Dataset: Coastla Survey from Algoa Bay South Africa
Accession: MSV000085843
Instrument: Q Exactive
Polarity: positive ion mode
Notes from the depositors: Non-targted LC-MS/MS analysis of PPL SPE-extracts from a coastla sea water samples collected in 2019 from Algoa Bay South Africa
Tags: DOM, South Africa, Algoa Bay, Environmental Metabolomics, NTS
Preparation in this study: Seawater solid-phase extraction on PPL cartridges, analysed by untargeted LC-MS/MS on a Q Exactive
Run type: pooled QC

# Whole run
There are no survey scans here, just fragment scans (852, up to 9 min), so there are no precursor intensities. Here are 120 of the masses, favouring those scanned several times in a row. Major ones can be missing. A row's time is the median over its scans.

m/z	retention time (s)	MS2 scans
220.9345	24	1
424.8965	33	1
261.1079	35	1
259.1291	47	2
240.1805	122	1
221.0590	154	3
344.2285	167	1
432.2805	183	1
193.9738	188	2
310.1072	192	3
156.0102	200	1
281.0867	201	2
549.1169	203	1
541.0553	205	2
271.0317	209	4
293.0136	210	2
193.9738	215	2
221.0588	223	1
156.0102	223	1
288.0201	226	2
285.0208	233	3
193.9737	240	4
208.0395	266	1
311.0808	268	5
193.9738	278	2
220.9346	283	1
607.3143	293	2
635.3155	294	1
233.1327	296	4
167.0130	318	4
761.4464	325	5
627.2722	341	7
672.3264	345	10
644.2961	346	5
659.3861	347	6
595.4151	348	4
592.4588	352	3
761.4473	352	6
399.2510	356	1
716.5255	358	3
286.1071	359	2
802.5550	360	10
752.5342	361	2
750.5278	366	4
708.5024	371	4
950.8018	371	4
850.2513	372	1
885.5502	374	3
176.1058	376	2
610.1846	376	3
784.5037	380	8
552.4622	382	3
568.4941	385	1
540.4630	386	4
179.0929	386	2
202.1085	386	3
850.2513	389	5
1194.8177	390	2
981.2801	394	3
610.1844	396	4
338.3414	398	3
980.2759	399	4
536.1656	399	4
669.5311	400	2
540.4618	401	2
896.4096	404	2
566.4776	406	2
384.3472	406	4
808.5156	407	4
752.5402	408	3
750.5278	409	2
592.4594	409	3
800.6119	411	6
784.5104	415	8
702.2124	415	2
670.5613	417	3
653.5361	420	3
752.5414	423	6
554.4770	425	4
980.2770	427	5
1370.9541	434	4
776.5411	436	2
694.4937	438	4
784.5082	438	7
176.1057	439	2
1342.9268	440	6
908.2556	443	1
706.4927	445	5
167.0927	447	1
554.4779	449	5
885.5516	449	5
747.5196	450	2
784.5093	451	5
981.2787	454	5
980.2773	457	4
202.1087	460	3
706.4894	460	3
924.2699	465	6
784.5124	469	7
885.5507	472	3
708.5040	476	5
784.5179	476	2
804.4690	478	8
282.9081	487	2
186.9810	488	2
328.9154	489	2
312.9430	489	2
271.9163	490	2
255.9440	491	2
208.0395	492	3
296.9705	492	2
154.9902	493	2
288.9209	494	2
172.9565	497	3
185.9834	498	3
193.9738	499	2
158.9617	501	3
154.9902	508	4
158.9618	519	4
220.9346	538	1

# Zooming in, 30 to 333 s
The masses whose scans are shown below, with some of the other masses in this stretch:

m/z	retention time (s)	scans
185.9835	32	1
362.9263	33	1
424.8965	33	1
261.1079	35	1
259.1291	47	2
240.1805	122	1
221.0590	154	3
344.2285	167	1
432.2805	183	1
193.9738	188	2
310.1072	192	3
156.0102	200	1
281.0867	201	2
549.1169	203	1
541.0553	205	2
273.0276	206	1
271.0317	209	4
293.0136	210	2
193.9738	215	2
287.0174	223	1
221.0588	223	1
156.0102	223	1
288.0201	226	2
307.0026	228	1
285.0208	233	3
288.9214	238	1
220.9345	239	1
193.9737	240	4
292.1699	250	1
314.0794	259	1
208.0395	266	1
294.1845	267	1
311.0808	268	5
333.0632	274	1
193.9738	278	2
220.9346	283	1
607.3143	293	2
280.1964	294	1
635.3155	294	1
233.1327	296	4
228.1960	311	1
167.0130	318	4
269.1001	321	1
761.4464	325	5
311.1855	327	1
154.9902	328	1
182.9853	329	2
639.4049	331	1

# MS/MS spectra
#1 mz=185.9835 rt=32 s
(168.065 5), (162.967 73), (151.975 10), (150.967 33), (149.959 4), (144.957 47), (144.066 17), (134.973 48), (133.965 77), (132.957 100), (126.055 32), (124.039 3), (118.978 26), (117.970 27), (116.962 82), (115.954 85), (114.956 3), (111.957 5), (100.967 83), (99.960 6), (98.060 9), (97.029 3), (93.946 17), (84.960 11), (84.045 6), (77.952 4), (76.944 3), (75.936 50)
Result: Reads as inorganic or metal-containing ion. Confidence 0.80.

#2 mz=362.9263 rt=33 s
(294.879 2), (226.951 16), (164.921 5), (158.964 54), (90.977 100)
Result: Reads as salt cluster ion. Confidence 0.94.

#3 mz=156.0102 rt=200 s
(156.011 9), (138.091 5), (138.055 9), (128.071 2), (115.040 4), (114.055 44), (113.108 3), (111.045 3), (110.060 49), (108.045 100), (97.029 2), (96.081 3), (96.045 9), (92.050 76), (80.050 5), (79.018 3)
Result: Ion C6H6NO2S+, likely [M+H]+ of C6H5NO2S; structure open. Confidence 0.85.
Annotated peaks: 80.050 C5H6N+ (CO2S lost) | 92.050 C6H6N+ (O2S lost) | 96.045 C5H6NO+ (COS lost) | 108.045 C6H6NO+ (OS lost) | 156.011 C6H6NO2S+ precursor

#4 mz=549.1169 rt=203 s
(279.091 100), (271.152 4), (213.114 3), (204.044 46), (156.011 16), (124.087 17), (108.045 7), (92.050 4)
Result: By mass alone: 124.087 C6H10N3+, 108.045 C6H6NO+.

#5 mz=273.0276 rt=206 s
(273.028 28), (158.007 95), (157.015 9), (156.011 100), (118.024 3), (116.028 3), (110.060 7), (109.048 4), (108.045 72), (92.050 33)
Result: By mass alone: 110.060 C6H8NO+, 108.045 C6H6NO+, 92.050 C6H6N+.

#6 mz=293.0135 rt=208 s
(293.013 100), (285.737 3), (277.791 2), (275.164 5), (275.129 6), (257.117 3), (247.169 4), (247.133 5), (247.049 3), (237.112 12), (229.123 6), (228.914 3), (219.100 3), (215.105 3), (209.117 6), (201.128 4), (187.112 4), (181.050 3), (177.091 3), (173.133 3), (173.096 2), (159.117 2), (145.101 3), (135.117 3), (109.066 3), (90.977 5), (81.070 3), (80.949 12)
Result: Ion formula C9H10N4NaO2S2+; adduct and structure open. Another ion of the same compound would help confirm this.

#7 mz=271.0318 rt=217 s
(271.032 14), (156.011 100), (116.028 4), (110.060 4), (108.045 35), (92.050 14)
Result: sulfamethizole, C9H10N4O2S2, [M+H]+, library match (level 2). SMILES c1(C)nnc(NS(=O)(=O)c2ccc(N)cc2)s1.
Annotated peaks: 92.050 C6H6N+ | 108.045 C6H6NO+ | 110.060 C6H8NO+ | 116.028 C3H6N3S+ | 156.011 C6H6NO2S+ | 271.032 C9H11N4O2S2+ precursor

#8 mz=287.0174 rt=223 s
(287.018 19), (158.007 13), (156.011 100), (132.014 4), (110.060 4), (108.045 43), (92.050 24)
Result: By mass alone: 108.045 C6H6NO+.

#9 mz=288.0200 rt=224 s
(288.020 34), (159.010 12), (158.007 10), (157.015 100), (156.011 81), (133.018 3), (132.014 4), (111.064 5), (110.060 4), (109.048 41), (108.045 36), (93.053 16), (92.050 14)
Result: Ion formula C10H11ClN3O3S+; adduct and structure open. Confidence 0.92.
Annotated peaks: 92.050 C6H6N+ | 108.045 C6H6NO+ | 156.011 C6H6NO2S+ | 159.010 C4H5N3O2S+• | 288.020 C10H11ClN3O3S+ precursor

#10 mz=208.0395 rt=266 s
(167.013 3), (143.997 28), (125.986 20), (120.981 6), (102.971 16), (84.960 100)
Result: Reads as calcium adduct ion (CaC7H10N3O2+). Confidence 0.80.

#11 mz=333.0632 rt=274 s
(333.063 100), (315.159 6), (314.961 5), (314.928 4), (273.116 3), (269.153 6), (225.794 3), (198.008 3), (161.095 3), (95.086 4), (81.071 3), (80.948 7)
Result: Ion formula C12H14N4NaO4S+; adduct and structure open. Another ion of the same compound would help confirm this.

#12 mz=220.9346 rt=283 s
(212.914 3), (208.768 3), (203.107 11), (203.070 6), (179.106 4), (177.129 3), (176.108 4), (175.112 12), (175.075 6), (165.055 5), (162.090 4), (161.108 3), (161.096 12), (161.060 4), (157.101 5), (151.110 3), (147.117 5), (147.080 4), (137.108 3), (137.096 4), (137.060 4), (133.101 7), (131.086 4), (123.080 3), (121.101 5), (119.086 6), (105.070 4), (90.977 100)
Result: Not annotated.

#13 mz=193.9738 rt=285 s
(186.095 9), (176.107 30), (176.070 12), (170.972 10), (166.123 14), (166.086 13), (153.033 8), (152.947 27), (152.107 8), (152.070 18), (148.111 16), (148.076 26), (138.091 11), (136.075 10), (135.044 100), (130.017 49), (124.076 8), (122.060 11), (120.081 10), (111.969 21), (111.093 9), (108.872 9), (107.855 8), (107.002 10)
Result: Unassigned.

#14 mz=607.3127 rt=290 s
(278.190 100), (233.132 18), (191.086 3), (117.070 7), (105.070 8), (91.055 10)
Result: By mass alone: 117.070 C9H9+, 105.070 C8H9+, 91.055 C7H7+.

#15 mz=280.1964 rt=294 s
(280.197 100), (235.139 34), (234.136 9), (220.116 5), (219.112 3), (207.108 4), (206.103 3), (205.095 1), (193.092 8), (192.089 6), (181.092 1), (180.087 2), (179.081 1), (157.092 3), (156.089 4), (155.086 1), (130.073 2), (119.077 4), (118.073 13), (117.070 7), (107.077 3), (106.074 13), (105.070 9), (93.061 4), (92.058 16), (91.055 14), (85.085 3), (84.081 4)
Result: Precursor loses C2H7N to 235.139.

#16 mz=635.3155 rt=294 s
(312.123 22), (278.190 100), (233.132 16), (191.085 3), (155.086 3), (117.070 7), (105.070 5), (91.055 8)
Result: By mass alone: 117.070 C9H9+, 105.070 C8H9+, 91.055 C7H7+.

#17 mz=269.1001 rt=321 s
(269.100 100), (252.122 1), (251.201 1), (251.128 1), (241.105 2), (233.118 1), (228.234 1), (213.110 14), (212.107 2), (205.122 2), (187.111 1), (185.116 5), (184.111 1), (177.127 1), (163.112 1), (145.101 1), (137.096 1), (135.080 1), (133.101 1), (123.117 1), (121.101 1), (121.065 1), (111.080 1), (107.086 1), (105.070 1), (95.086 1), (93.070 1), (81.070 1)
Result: Precursor loses CO to 241.105. By mass alone: 145.101 C11H13+, 121.101 C9H13+, 107.086 C8H11+, 105.070 C8H9+, 95.086 C7H11+, 93.070 C7H9+, 81.070 C6H9+.

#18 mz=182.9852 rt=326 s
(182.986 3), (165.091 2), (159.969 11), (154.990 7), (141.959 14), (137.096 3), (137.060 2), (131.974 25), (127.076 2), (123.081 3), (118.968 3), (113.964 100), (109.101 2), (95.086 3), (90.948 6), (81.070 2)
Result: Reads as inorganic or metal-containing ion. This scan alone may not settle the call. Confidence 0.78.

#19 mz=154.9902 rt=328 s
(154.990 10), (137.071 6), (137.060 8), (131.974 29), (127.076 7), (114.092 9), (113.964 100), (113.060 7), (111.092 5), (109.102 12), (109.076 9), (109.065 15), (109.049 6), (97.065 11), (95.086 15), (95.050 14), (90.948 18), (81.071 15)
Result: Reads as iron adduct ion (FeC4H7N2O+). Confidence 0.92.

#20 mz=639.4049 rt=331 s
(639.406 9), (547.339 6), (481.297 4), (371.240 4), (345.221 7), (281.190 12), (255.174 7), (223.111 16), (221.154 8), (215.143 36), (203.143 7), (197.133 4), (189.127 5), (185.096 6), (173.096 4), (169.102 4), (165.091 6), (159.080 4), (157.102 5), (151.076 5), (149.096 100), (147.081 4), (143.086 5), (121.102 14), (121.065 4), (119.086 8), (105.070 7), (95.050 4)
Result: Best ion formula, uncertain: C42H55O5+. Confidence 0.58.
Annotated peaks: 105.070 C8H9+ | 119.086 C9H11+ | 121.065 C8H9O+ | 121.102 C9H13+ | 143.086 C11H11+ | 147.081 C10H11O+ | 149.096 C10H13O+ | 151.076 C9H11O2+ | 157.102 C12H13+ | 165.091 C10H13O2+ | 169.102 C13H13+ | 173.096 C12H13O+ | 185.096 C13H13O+ | 189.127 C13H17O+ | 203.143 C14H19O+ | 215.143 C15H19O+ | 221.154 C14H21O2+ | 223.111 C16H15O+ | 255.174 C18H23O+ | 281.190 C20H25O+ | 345.221 C25H29O+ | 639.406 C42H55O5+ precursor

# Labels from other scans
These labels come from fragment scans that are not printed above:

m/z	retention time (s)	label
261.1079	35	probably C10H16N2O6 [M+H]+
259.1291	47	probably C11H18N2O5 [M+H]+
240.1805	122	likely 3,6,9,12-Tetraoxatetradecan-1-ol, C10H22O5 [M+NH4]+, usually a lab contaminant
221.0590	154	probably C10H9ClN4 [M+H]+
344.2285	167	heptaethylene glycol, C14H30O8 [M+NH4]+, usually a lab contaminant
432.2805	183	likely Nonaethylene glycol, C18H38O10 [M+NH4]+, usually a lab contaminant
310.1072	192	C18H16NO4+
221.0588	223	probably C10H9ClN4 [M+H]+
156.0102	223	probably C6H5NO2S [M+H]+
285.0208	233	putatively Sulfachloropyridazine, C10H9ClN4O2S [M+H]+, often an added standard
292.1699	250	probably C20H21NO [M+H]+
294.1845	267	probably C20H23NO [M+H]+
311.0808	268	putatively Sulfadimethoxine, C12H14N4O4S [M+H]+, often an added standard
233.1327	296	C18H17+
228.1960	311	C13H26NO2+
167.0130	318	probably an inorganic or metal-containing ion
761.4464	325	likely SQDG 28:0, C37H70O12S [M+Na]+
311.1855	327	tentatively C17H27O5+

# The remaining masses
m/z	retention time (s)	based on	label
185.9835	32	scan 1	probably an inorganic or metal-containing ion
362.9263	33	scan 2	probably a salt cluster ion
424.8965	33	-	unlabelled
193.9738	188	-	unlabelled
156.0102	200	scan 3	probably C6H5NO2S [M+H]+
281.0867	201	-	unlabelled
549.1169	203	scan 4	unlabelled
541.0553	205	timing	probably [2M+H]+ of the molecule that gives 271.0317 (putatively sulfamethizole), often an added standard
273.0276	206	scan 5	unlabelled
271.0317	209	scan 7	putatively sulfamethizole, C9H10N4O2S2 [M+H]+, often an added standard
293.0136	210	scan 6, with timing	probably [M+Na]+ of the molecule that gives 271.0317 (putatively sulfamethizole), often an added standard
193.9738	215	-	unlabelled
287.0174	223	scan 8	unlabelled
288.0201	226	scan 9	C10H11ClN3O3S+
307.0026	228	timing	probably [M+Na]+ of the molecule that gives 285.0208 (putatively Sulfachloropyridazine), often an added standard
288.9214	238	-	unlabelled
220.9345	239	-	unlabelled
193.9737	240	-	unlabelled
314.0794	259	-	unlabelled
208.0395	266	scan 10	probably a calcium adduct ion
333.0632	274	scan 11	probably C12H14N4NaO4S+
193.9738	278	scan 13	unlabelled
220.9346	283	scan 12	unlabelled
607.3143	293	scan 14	unlabelled
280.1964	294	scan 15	unlabelled
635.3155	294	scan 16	unlabelled
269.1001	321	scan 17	unlabelled
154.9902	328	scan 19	probably an iron adduct ion
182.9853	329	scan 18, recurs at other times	probably an inorganic or metal-containing ion (perhaps background, or a peak's tail)
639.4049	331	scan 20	tentatively C42H55O5+

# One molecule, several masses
- At 209 s, 3 masses probably come from one molecule, putatively sulfamethizole (C9H10N4O2S2), often an added standard: 271.0317 [M+H]+, 293.0136 [M+Na]+ and 541.0553 [2M+H]+.
- At 233 s, 2 masses probably come from one molecule, putatively Sulfachloropyridazine (C10H9ClN4O2S), often an added standard: 285.0208 [M+H]+ and 307.0026 [M+Na]+.